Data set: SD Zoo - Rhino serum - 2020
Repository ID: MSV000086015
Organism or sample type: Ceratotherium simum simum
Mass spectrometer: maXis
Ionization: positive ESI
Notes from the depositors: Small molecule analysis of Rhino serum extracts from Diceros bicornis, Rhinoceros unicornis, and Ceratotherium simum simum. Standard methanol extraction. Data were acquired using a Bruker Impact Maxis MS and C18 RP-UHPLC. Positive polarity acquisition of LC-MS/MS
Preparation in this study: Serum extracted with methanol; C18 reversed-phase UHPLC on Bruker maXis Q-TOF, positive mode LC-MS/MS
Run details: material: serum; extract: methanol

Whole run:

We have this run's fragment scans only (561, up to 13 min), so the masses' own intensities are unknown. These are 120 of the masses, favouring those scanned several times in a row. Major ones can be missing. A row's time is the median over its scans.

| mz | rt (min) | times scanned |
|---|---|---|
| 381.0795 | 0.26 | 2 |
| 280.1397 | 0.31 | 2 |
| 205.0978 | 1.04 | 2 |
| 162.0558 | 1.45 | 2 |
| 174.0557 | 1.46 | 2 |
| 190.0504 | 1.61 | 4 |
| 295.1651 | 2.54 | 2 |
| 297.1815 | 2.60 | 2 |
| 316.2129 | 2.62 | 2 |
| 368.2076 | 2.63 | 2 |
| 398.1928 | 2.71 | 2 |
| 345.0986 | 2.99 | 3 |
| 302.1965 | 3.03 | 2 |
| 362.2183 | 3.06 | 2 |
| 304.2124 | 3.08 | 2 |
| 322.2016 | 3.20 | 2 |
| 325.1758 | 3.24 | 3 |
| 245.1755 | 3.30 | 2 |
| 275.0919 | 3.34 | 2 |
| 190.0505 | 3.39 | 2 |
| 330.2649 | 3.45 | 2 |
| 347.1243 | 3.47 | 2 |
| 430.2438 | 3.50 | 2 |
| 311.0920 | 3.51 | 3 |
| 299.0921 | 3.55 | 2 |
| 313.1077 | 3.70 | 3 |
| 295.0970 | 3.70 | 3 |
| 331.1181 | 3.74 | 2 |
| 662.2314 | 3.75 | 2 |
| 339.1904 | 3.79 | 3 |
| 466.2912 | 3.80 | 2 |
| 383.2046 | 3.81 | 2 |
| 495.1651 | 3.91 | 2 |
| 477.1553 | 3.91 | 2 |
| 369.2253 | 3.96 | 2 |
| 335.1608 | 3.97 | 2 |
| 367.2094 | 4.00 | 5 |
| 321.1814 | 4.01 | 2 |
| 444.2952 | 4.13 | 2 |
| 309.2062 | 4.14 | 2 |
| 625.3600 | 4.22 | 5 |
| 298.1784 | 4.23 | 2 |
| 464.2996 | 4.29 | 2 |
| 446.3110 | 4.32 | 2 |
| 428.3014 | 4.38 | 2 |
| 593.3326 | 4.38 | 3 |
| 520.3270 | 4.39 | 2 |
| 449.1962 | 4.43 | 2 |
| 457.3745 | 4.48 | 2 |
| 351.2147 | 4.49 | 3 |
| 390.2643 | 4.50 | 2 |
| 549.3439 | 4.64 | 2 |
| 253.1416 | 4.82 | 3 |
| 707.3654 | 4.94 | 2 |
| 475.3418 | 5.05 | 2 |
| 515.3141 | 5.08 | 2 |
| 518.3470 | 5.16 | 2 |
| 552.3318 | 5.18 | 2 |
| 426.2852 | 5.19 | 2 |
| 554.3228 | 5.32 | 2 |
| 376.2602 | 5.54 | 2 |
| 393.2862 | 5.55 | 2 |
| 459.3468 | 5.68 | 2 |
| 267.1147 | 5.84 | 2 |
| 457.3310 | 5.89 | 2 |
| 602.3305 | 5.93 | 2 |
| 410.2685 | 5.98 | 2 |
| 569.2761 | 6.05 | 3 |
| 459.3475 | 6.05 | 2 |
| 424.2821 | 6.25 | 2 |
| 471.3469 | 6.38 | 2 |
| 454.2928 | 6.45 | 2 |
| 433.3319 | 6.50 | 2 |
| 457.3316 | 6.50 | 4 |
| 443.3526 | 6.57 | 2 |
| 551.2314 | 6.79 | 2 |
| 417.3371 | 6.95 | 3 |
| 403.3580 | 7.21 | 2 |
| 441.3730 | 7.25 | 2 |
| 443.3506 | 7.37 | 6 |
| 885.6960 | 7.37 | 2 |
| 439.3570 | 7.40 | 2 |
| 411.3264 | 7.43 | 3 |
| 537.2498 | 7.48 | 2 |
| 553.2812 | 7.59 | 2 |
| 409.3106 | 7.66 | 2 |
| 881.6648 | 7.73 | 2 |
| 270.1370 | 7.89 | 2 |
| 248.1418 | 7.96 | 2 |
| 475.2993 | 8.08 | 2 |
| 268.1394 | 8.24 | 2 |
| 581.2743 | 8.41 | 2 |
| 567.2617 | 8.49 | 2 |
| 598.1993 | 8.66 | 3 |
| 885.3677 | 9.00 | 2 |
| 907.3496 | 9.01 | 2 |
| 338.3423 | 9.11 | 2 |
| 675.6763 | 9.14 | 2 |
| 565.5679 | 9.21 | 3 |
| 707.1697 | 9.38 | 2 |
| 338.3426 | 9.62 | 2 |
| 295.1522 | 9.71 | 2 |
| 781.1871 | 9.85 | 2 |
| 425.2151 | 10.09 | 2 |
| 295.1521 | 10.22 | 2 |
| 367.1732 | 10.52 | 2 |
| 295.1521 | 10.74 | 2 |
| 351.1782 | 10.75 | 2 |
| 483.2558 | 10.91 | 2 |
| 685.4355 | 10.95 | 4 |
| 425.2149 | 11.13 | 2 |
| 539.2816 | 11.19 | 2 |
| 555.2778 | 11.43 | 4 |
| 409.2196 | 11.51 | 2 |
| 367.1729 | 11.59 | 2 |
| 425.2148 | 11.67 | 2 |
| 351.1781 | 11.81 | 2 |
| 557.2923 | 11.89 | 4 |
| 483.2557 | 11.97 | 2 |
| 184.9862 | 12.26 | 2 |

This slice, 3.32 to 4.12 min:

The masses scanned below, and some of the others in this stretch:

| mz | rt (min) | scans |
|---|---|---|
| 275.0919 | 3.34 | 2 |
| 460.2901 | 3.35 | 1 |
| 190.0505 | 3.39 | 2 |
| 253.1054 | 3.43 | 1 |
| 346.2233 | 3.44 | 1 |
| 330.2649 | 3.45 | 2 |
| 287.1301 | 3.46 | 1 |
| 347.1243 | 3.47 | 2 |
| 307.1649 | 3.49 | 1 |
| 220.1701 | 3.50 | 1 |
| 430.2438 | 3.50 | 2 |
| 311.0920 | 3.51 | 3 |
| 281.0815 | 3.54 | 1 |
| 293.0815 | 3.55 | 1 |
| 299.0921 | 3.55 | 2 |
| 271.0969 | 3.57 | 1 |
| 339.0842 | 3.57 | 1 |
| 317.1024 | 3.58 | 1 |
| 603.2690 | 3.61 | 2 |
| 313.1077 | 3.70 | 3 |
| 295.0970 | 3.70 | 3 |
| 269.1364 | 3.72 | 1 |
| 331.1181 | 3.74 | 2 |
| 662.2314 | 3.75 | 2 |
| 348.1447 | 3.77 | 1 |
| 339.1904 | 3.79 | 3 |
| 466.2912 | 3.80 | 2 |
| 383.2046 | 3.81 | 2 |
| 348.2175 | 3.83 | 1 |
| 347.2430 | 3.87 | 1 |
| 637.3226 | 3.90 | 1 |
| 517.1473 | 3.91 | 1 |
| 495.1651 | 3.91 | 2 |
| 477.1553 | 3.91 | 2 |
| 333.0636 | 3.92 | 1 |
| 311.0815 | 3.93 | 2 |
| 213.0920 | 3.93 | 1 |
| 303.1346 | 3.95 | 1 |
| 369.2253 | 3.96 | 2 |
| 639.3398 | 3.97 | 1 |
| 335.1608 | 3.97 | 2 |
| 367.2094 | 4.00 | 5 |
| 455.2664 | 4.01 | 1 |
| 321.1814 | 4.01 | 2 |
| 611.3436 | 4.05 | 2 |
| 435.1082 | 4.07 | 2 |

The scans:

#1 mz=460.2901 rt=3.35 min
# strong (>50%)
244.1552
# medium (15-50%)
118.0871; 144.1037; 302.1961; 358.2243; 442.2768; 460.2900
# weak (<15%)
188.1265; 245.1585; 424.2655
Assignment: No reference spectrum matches. No formula scored well. Low-mass fragments fit 144.1037 C7H14NO2+, 118.0871 C5H12NO2+.

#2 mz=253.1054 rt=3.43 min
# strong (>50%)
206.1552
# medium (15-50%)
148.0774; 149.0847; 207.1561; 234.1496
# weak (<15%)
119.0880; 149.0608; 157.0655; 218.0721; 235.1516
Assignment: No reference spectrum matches. No formula scored well.

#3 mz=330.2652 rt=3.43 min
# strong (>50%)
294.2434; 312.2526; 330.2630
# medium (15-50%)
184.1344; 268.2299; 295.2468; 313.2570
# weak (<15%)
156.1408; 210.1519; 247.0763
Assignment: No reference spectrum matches. No formula scored well.

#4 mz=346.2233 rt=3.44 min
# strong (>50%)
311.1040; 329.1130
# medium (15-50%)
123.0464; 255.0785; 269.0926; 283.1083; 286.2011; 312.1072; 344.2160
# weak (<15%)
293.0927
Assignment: Ion formula probably C17H32NO6+. This scan alone may not settle the call. Some main peaks are unassigned, so the spectrum may be mixed.

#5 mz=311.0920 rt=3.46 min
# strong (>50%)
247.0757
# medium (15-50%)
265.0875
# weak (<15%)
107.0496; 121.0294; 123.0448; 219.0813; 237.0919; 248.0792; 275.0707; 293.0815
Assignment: Ion C18H15O5+, likely [M+H]+ of C18H14O5; structure open. (p = 0.87).
Peak assignments:
  293.0815 C18H13O4+ (H2O lost)
  275.0707 C18H11O3+ (2 H2O lost)
  265.0875 C17H13O3+ (CH2O2 lost)
  247.0757 C17H11O2+ (CH2O2 + H2O lost)
  237.0919 C16H13O2+ (C2H2O3 lost)
  219.0813 C16H11O+ (C2H4O4 lost)
  123.0448 C7H7O2+
  121.0294 C7H5O2+
  107.0496 C7H7O+

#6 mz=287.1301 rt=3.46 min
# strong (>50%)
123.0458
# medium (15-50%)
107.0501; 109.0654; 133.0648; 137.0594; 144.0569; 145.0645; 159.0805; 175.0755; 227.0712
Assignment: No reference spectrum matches. No formula scored well. Low-mass fragments fit 107.0501 C7H7O+.

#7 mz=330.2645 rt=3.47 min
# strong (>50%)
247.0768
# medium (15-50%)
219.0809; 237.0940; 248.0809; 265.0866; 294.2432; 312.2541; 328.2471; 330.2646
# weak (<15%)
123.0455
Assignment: Ion C18H36NO4+, likely [M+H]+ of C18H35NO4; structure open. Some main peaks are unassigned, so the spectrum may be mixed.

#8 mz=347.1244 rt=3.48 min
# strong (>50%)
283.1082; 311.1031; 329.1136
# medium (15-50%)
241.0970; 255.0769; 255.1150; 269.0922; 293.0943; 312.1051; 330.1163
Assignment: Ion C17H19N2O6+, likely [M+H]+ of C17H18N2O6; structure open. (p = 0.86).
Structure candidates for C17H18N2O6 [M+H]+, most likely first:
  0.20 O=Cc1cc(CCC(=O)O)c(Cc2[nH]c(C=O)cc2CCC(=O)O)[nH]1
  0.80 not listed
Peak assignments:
  329.1136 C17H17N2O5+ (H2O lost)
  311.1031 C17H15N2O4+ (2 H2O lost)
  293.0943 C17H13N2O3+ (3 H2O lost)
  283.1082 C16H15N2O3+ (CH2O2 + H2O lost)
  269.0922 C15H13N2O3+ (C2H6O3 lost)
  255.1150 C15H15N2O2+ (C2H4O4 lost)
  255.0769 C14H11N2O3+ (C3H8O3 lost)
  241.0970 C11H15NO5+•

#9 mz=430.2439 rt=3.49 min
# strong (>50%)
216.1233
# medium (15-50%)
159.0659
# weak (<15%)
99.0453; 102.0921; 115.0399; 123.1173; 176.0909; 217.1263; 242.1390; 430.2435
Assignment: [M+H]+ of C21H35NO8, probably COC(=O)CCC(=O)OCCN1C(C)(C)CC(OC(=O)CCC(=O)OC)CC1(C)C. (p = 0.78). Likely class: Carboxylic acids and derivatives.
Structure candidates for C21H35NO8 [M+H]+, most likely first:
  0.78 COC(=O)CCC(=O)OCCN1C(C)(C)CC(OC(=O)CCC(=O)OC)CC1(C)C
  0.22 not listed
Peak assignments:
  430.2435 C21H36NO8+ precursor
  242.1390 C12H20NO4+
  216.1233 C10H18NO4+
  159.0659 C7H11O4+ from *CCOC(=O)CCC(=O)OC
  123.1173 C9H15+
  115.0399 C5H7O3+ from *C(=O)CCC(=O)OC
  102.0921 C5H12NO+
  99.0453 C5H7O2+

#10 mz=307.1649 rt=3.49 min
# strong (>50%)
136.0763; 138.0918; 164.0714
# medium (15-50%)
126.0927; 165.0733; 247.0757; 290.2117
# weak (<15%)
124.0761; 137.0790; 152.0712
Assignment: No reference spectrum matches. No formula scored well. Low-mass fragments fit 126.0927 C7H12NO+.

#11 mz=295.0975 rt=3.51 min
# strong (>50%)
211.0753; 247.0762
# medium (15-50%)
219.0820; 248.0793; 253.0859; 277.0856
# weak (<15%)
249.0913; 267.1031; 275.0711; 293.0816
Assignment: Ion formula C18H15O4+; adduct and structure open.

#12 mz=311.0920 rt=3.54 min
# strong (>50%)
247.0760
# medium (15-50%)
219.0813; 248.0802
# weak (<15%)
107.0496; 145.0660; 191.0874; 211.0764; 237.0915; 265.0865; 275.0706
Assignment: Ion C18H15O5+, likely [M+H]+ of C18H14O5; structure open. (p = 0.88).
Peak assignments:
  275.0706 C18H11O3+ (2 H2O lost)
  265.0865 C17H13O3+ (CH2O2 lost)
  247.0760 C17H11O2+ (CH2O2 + H2O lost)
  237.0915 C16H13O2+ (C2H2O3 lost)
  219.0813 C16H11O+ (C2H4O4 lost)
  211.0764 C14H11O2+
  191.0874 C15H11+
  145.0660 C10H9O+
  107.0496 C7H7O+

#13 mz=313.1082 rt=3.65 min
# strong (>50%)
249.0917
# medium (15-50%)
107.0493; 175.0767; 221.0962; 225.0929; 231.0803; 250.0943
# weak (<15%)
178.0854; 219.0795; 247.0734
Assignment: Ion C18H17O5+, likely [M+H]+ of C18H16O5; structure open. (p = 0.89).
Peak assignments:
  249.0917 C17H13O2+ (CH2O2 + H2O lost)
  225.0929 C15H13O2+ (C3H4O3 lost)
  221.0962 C16H13O+ (C2H4O4 lost)
  175.0767 C11H11O2+
  107.0493 C7H7O+

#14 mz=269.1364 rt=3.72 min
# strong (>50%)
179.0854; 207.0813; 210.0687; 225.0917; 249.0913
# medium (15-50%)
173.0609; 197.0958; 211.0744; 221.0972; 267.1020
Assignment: Reads as calcium adduct ion (CaC12H25N2S+). (p = 0.64)

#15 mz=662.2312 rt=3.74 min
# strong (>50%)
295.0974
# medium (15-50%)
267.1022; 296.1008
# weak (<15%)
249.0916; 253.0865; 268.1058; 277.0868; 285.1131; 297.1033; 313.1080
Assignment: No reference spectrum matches. Candidate ion formulas, none certain: C28H40NO17+, score 0.89. The first would be C28H36O17 as [M+NH4]+. Assuming C28H40NO17+: fragment formulas: 313.1080 C18H17O5+, 295.0974 C18H15O4+, 267.1022 C17H15O3+.

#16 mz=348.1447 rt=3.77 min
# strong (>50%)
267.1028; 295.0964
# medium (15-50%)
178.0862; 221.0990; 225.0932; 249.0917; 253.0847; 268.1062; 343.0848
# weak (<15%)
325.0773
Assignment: Ion formula C18H22NO6+; adduct and structure open. This scan alone may not settle the call.

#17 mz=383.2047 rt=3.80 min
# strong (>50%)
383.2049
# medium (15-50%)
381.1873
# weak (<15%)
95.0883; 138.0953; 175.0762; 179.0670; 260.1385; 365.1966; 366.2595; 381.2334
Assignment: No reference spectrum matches. No formula scored well. Mass differences fit H2O to 365.1966.

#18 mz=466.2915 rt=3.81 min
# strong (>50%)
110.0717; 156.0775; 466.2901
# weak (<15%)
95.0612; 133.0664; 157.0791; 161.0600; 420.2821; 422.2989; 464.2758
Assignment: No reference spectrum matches. Candidate ion formulas, none certain: C24H40N3O6+, score 0.63. The first would be C24H39N3O6 as [M+H]+. Assuming C24H40N3O6+: assigned product ions: 161.0600 C10H9O2+, 156.0775 C6H10N3O2+, 133.0664 C9H9O+, 110.0717 C5H8N3+, 95.0612 C5H7N2+.

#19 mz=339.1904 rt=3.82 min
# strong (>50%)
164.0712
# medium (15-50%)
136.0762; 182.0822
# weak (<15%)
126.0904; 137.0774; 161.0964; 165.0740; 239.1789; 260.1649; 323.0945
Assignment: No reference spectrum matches. Candidate ion formulas, none certain: C17H27N2O5+, score 0.09.

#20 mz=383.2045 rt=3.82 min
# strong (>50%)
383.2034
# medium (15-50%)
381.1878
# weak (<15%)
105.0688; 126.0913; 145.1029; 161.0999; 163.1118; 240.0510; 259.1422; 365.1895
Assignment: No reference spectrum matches. No formula scored well. Low-mass fragments fit 145.1029 C11H13+.

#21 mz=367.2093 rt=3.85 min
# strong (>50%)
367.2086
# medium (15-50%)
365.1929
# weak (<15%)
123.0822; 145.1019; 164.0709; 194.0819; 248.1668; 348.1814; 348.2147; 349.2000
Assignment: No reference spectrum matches. No formula scored well. Mass differences fit H2O to 349.2000. Low-mass fragments fit 145.1019 C11H13+, 123.0822 C8H11O+.

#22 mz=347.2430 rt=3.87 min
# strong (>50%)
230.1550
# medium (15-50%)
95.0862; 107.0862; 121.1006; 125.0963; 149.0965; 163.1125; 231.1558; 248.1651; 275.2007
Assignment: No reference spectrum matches. No formula scored well. Low-mass fragments fit 107.0862 C8H11+, 95.0862 C7H11+.

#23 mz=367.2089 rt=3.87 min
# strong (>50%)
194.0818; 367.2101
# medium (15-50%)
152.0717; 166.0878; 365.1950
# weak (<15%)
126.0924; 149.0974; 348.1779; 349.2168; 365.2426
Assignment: Ion formula probably C18H32NaO6+. This scan alone may not settle the call.

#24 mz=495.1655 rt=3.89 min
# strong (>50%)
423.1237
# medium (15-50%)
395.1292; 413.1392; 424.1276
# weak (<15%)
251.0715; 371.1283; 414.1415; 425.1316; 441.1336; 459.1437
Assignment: Ion formula probably C27H27O9+. (p = 0.52).
Peak assignments:
  441.1336 C27H21O6+ (3 H2O lost)
  423.1237 C27H19O5+
  413.1392 C26H21O5+
  395.1292 C26H19O4+
  371.1283 C24H19O4+
  251.0715 C16H11O3+

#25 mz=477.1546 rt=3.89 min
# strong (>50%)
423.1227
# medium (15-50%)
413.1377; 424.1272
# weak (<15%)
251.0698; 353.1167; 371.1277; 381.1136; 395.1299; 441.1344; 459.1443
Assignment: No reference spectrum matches. No formula scored well. Mass differences fit 2 H2O to 441.1344, 3 H2O to 423.1227.

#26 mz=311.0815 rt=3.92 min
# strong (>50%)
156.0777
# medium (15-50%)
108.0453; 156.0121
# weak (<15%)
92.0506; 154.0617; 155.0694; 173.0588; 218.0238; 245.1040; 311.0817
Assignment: [M+H]+ of C12H14N4O4S, probably Sulfadimethoxine, COc1cc(NS(=O)(=O)c2ccc(N)cc2)nc(OC)n1. (p = 0.79). Likely class: Benzene and substituted derivatives.
Structure candidates for C12H14N4O4S [M+H]+, most likely first:
  0.79 Sulfadimethoxine, COc1cc(NS(=O)(=O)c2ccc(N)cc2)nc(OC)n1
  0.09 sulphamoprine, COc1cc(OC)nc(NS(=O)(=O)c2ccc(N)cc2)n1
  0.05 Sulfadoxine, COc1ncnc(NS(=O)(=O)c2ccc(N)cc2)c1OC
  0.07 not listed
Peak assignments:
  311.0817 C12H15N4O4S+ precursor
  245.1040 C12H13N4O2+ (H2O2S lost)
  218.0238 C6H8N3O4S+ from *S(=O)(=O)Nc1cc(OC)nc(OC)n1
  156.0777 C6H10N3O2+ from *Nc1cc(OC)nc(OC)n1
  156.0121 C6H6NO2S+ from *S(=O)(=O)c1ccc(N)cc1
  154.0617 C6H8N3O2+ from *Nc1cc(OC)nc(OC)n1
  108.0453 C6H6NO+
  92.0506 C6H6N+ from *c1ccc(N)cc1

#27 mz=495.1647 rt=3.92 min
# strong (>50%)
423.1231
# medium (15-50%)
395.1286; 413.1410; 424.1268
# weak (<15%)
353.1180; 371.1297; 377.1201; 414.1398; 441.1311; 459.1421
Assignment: Ion formula probably C27H27O9+. (p = 0.52).
Peak assignments:
  423.1231 C27H19O5+
  413.1410 C26H21O5+
  395.1286 C26H19O4+
  377.1201 C26H17O3+
  371.1297 C24H19O4+
  353.1180 C24H17O3+

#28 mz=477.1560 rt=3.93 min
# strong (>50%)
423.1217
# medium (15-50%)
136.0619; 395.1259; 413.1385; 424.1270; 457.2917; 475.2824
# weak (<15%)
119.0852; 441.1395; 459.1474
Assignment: Ion formula probably C27H25O8+. This scan alone may not settle the call.

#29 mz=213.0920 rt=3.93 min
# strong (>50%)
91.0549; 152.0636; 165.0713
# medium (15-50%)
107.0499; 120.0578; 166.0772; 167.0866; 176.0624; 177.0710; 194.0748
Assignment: Ion C14H13O2+, likely [M+H]+ of C14H12O2; structure open. (p = 0.90).
Structure candidates for C14H12O2 [M+H]+, most likely first:
  0.08 3-[(E)-2-(4-hydroxyphenyl)ethenyl]phenol, Oc1ccc(C=Cc2cccc(O)c2)cc1
  0.07 stilbene-4,4'-diol, Oc1ccc(C=Cc2ccc(O)cc2)cc1
  0.85 not listed
Peak assignments:
  194.0748 C14H10O+•
  177.0710 C14H9+ (2 H2O lost)
  176.0624 C14H8+•
  167.0866 C13H11+ (CH2O2 lost)
  165.0713 C13H9+ (CH4O2 lost)
  152.0636 C12H8+•
  120.0578 C8H8O+•
  107.0499 C7H7O+
  91.0549 C7H7+

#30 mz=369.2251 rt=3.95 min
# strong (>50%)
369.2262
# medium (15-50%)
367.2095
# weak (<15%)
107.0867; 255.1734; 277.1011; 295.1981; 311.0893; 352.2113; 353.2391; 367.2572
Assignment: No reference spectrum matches. No formula scored well. Low-mass fragments fit 107.0867 C8H11+.

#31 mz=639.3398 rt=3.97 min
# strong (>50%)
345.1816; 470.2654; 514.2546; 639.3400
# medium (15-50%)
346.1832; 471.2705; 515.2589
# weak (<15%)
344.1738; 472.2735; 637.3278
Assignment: Ion formula probably C34H47N4O8+. (p = 0.66).
Peak assignments:
  639.3400 C34H47N4O8+ precursor
  345.1816 C19H25N2O4+
  344.1738 C16H26NO7+

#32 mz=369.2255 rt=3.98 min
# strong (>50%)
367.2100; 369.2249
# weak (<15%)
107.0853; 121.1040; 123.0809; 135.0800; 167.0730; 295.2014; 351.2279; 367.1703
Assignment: Ion formula probably C18H34NaO6+.

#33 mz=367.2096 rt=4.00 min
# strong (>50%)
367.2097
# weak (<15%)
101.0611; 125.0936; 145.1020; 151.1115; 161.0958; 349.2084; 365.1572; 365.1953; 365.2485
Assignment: Ion formula probably C18H32NaO6+. This scan alone may not settle the call.

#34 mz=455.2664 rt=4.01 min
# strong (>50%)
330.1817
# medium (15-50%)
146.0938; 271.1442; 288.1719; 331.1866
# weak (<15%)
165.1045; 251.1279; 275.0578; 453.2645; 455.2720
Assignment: Ion formula probably C25H35N4O4+. (p = 0.58).
Peak assignments:
  455.2720 C25H35N4O4+ precursor
  330.1817 C18H24N3O3+
  288.1719 C16H22N3O2+
  271.1442 C16H19N2O2+
  146.0938 C5H12N3O2+

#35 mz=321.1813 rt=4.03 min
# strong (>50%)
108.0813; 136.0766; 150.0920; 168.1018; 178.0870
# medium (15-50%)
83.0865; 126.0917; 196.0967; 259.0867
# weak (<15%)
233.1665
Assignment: Ion C17H25N2O4+, likely [M+H]+ of C17H24N2O4; structure open. (p = 0.88).
Peak assignments:
  233.1665 C14H21N2O+ (C3H4O3 lost)
  178.0870 C10H12NO2+
  150.0920 C9H12NO+
  136.0766 C8H10NO+
  126.0917 C7H12NO+
  108.0813 C7H10N+
  83.0865 C6H11+

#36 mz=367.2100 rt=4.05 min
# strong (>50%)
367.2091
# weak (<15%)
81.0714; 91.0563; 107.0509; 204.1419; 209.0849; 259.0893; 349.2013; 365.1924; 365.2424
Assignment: Ion formula probably C18H32NaO6+.

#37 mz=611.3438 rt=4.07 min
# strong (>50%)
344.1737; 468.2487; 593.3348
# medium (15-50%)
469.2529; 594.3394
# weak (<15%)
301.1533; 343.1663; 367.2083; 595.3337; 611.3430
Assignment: Ion C33H47N4O7+, likely [M+H]+ of C33H46N4O7; structure open. (p = 0.96). Likely class: Tetrapyrroles and derivatives.
Structure candidates for C33H46N4O7 [M+H]+, most likely first:
  0.06 CCC1C(C=C2NC(Cc3[nH]c(CC4NC(=O)C(C(C)O)=C4C)c(C)c3CCC(=O)O)=C(CCC(=O)O)C2C)NC(=O)C1C
  0.06 CC=C1C(O)NC(Cc2[nH]c(C=c3[nH]c(=C(O)C4NC(=O)C(C)C4CC)c(C)c3CCC(=O)O)c(CCC(=O)O)c2C)C1C
  0.88 not listed
Peak assignments:
  611.3430 C33H47N4O7+ precursor
  593.3348 C33H45N4O6+ (H2O lost)
  344.1737 C16H26NO7+
  343.1663 C19H23N2O4+
  301.1533 C12H21N4O5+

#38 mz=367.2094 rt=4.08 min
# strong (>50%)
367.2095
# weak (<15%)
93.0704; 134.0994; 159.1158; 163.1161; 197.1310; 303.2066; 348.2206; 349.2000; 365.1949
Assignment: Ion formula probably C18H32NaO6+.

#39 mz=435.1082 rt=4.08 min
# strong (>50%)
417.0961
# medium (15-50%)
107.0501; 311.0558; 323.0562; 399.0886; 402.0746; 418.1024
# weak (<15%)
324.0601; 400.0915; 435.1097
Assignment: Ion C24H19O8+, likely [M+H]+ of C24H18O8; structure open. (p = 0.94).
Peak assignments:
  435.1097 C24H19O8+ precursor
  402.0746 C23H14O7+•
  399.0886 C24H15O6+ (2 H2O lost)
  323.0562 C18H11O6+
  311.0558 C17H11O6+
  107.0501 C7H7O+

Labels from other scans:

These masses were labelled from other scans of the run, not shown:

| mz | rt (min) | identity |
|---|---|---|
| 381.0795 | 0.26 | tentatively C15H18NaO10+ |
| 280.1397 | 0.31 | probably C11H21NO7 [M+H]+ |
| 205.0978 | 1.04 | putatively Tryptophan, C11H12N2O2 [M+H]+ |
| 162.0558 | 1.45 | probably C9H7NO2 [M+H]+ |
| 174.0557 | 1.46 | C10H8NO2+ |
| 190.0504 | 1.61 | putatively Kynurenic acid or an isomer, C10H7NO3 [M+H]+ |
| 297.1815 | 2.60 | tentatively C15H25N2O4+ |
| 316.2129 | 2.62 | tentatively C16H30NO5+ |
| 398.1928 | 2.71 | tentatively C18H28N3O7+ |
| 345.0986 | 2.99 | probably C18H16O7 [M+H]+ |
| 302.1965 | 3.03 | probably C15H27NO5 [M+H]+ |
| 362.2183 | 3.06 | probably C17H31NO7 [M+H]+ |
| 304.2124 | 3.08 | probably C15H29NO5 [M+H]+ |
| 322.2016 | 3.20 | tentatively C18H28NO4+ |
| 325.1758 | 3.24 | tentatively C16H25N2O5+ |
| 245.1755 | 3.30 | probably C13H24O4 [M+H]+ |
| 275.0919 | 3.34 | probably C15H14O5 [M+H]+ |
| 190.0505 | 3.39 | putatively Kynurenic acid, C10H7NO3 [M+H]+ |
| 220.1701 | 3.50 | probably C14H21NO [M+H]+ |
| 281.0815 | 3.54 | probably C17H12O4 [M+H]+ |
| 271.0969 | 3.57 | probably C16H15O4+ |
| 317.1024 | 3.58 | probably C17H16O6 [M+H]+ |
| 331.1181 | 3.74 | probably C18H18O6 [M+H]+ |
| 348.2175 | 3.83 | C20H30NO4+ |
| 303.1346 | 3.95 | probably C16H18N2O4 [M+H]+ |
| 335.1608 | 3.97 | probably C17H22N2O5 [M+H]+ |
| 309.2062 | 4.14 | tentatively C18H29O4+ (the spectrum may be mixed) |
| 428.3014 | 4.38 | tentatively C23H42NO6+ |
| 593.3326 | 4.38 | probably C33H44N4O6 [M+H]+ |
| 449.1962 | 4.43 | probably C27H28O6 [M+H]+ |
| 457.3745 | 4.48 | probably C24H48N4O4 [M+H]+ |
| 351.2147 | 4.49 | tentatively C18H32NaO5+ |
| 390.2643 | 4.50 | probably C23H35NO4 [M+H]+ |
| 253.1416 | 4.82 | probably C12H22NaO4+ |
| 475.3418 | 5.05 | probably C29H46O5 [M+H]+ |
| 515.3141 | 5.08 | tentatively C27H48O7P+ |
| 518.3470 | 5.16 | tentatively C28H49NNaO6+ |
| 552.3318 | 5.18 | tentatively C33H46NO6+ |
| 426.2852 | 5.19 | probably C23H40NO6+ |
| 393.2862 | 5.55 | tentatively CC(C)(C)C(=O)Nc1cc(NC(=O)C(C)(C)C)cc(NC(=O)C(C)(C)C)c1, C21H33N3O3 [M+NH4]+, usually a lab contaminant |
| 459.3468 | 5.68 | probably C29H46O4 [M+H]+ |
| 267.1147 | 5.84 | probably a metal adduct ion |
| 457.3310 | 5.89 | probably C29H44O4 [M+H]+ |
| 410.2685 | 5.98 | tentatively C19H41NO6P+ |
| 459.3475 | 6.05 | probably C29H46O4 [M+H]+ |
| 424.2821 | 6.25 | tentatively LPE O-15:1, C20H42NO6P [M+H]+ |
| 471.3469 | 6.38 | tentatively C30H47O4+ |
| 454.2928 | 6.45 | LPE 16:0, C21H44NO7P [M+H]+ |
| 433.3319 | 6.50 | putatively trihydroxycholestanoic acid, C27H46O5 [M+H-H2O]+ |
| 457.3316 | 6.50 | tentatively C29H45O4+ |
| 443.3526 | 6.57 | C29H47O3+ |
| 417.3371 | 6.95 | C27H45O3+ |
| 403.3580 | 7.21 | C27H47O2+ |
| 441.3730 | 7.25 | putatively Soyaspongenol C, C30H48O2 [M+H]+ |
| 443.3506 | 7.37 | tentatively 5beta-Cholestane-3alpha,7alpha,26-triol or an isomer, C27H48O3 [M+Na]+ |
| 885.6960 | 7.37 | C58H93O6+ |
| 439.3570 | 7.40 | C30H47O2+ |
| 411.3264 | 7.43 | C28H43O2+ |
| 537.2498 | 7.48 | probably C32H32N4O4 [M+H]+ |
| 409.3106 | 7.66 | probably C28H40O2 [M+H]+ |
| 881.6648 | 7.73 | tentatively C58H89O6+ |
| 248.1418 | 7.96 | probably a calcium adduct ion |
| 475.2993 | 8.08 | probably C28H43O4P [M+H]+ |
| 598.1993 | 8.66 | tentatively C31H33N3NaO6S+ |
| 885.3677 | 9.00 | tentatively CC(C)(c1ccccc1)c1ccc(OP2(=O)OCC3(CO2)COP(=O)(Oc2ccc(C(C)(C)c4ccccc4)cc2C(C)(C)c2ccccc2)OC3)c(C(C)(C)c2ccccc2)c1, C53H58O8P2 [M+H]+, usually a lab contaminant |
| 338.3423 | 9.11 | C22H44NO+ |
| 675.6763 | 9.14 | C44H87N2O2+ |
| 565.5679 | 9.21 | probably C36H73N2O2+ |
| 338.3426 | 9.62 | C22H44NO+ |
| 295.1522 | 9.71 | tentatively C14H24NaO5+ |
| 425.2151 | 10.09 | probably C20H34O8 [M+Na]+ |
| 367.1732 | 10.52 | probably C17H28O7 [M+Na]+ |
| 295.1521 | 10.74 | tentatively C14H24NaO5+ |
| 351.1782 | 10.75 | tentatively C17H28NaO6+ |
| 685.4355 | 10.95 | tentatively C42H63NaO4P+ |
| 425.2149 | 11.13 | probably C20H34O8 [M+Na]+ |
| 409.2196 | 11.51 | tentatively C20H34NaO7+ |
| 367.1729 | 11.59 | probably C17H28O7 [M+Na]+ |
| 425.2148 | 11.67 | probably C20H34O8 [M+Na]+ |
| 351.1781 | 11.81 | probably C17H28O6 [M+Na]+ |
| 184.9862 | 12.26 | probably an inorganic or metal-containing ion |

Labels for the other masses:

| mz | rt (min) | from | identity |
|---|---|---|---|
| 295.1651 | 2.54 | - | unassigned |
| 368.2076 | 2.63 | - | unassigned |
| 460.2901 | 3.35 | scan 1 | unassigned |
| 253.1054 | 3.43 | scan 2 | unassigned |
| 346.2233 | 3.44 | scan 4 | tentatively C17H32NO6+ (the spectrum may be mixed) |
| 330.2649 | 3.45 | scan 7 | probably C18H35NO4 [M+H]+ (the spectrum may be mixed) |
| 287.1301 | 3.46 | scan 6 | unassigned |
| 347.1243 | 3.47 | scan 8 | probably C17H18N2O6 [M+H]+ |
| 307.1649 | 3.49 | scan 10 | unassigned |
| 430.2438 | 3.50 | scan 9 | likely COC(=O)CCC(=O)OCCN1C(C)(C)CC(OC(=O)CCC(=O)OC)CC1(C)C, C21H35NO8 [M+H]+, usually a lab contaminant |
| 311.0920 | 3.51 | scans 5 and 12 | probably C18H14O5 [M+H]+ |
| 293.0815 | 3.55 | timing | probably [M+H-H2O]+ of the molecule that gives 311.0920 (C18H14O5) |
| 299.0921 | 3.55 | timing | probably [M+H-H2O]+ of the molecule that gives 317.1024 (C17H16O6) |
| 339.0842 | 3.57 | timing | probably [M+Na]+ of the molecule that gives 317.1024 (C17H16O6) |
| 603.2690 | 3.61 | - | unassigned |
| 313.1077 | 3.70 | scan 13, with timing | probably [M+H-H2O]+ of the molecule that gives 331.1181 (C18H18O6) |
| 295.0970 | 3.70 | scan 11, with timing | probably [M+H-2H2O]+ of the molecule that gives 331.1181 (C18H18O6) |
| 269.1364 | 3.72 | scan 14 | probably a calcium adduct ion |
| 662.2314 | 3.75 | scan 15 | unassigned |
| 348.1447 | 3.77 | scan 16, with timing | probably [M+NH4]+ of the molecule that gives 331.1181 (C18H18O6) |
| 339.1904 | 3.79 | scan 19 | unassigned |
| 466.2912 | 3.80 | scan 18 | unassigned |
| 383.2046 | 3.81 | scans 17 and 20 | unassigned |
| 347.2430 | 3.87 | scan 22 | unassigned |
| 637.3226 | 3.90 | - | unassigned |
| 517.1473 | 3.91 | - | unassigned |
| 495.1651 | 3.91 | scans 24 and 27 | tentatively C27H27O9+ |
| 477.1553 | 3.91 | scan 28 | tentatively C27H25O8+ |
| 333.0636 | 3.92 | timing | probably [M+Na]+ of the molecule that gives 311.0815 (likely Sulfadimethoxine), often an added standard |
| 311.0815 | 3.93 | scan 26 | likely Sulfadimethoxine, C12H14N4O4S [M+H]+, often an added standard |
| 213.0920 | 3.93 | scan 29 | probably C14H12O2 [M+H]+ |
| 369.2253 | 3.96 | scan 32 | tentatively C18H34NaO6+ |
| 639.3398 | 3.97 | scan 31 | tentatively C34H47N4O8+ |
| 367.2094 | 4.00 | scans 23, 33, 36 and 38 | tentatively C18H32NaO6+ |
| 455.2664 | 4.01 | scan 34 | tentatively C25H35N4O4+ |
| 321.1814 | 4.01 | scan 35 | probably C17H24N2O4 [M+H]+ |
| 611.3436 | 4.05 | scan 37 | probably C33H46N4O7 [M+H]+ |
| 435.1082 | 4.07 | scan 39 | probably C24H18O8 [M+H]+ |
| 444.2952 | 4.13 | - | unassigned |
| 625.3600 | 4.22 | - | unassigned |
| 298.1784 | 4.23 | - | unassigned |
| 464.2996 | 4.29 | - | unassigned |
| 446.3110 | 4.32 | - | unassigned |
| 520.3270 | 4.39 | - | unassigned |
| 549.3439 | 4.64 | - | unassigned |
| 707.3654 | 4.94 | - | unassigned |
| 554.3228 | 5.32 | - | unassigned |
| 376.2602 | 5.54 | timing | probably [M+H]+ of the molecule that gives 393.2862 (C21H33N3O3), usually a lab contaminant |
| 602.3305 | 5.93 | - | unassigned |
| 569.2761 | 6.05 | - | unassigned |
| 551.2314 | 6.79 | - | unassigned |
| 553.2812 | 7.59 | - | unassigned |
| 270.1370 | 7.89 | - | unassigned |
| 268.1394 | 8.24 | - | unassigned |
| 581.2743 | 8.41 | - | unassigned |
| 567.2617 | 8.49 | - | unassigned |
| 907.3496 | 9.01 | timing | probably [M+Na]+ of the molecule that gives 885.3677 (C53H58O8P2), usually a lab contaminant |
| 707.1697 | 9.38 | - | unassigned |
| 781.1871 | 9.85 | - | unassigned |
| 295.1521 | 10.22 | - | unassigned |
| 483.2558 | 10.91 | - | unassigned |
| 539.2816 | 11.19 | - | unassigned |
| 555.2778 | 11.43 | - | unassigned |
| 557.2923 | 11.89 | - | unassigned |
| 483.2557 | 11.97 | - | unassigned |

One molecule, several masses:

- At 3.51 min, 2 masses probably come from one molecule, C18H14O5: 311.0920 [M+H]+ and 293.0815 [M+H-H2O]+.
- At 3.58 min, 3 masses probably come from one molecule, C17H16O6: 317.1024 [M+H]+, 339.0842 [M+Na]+ and 299.0921 [M+H-H2O]+.
- At 3.74 min, 4 masses probably come from one molecule, C18H18O6: 331.1181 [M+H]+, 348.1447 [M+NH4]+, 313.1077 [M+H-H2O]+ and 295.0970 [M+H-2H2O]+.
- At 3.93 min, 2 masses probably come from one molecule, likely Sulfadimethoxine (C12H14N4O4S), often an added standard: 311.0815 [M+H]+ and 333.0636 [M+Na]+.
- At 5.55 min, 2 masses probably come from one molecule, tentatively CC(C)(C)C(=O)Nc1cc(NC(=O)C(C)(C)C)cc(NC(=O)C(C)(C)C)c1 (C21H33N3O3), usually a lab contaminant: 393.2862 [M+NH4]+ and 376.2602 [M+H]+.
- At 9.00 min, 2 masses probably come from one molecule, tentatively CC(C)(c1ccccc1)c1ccc(OP2(=O)OCC3(CO2)COP(=O)(Oc2ccc(C(C)(C)c4ccccc4)cc2C(C)(C)c2ccccc2)OC3)c(C(C)(C)c2ccccc2)c1 (C53H58O8P2), usually a lab contaminant: 885.3677 [M+H]+ and 907.3496 [M+Na]+.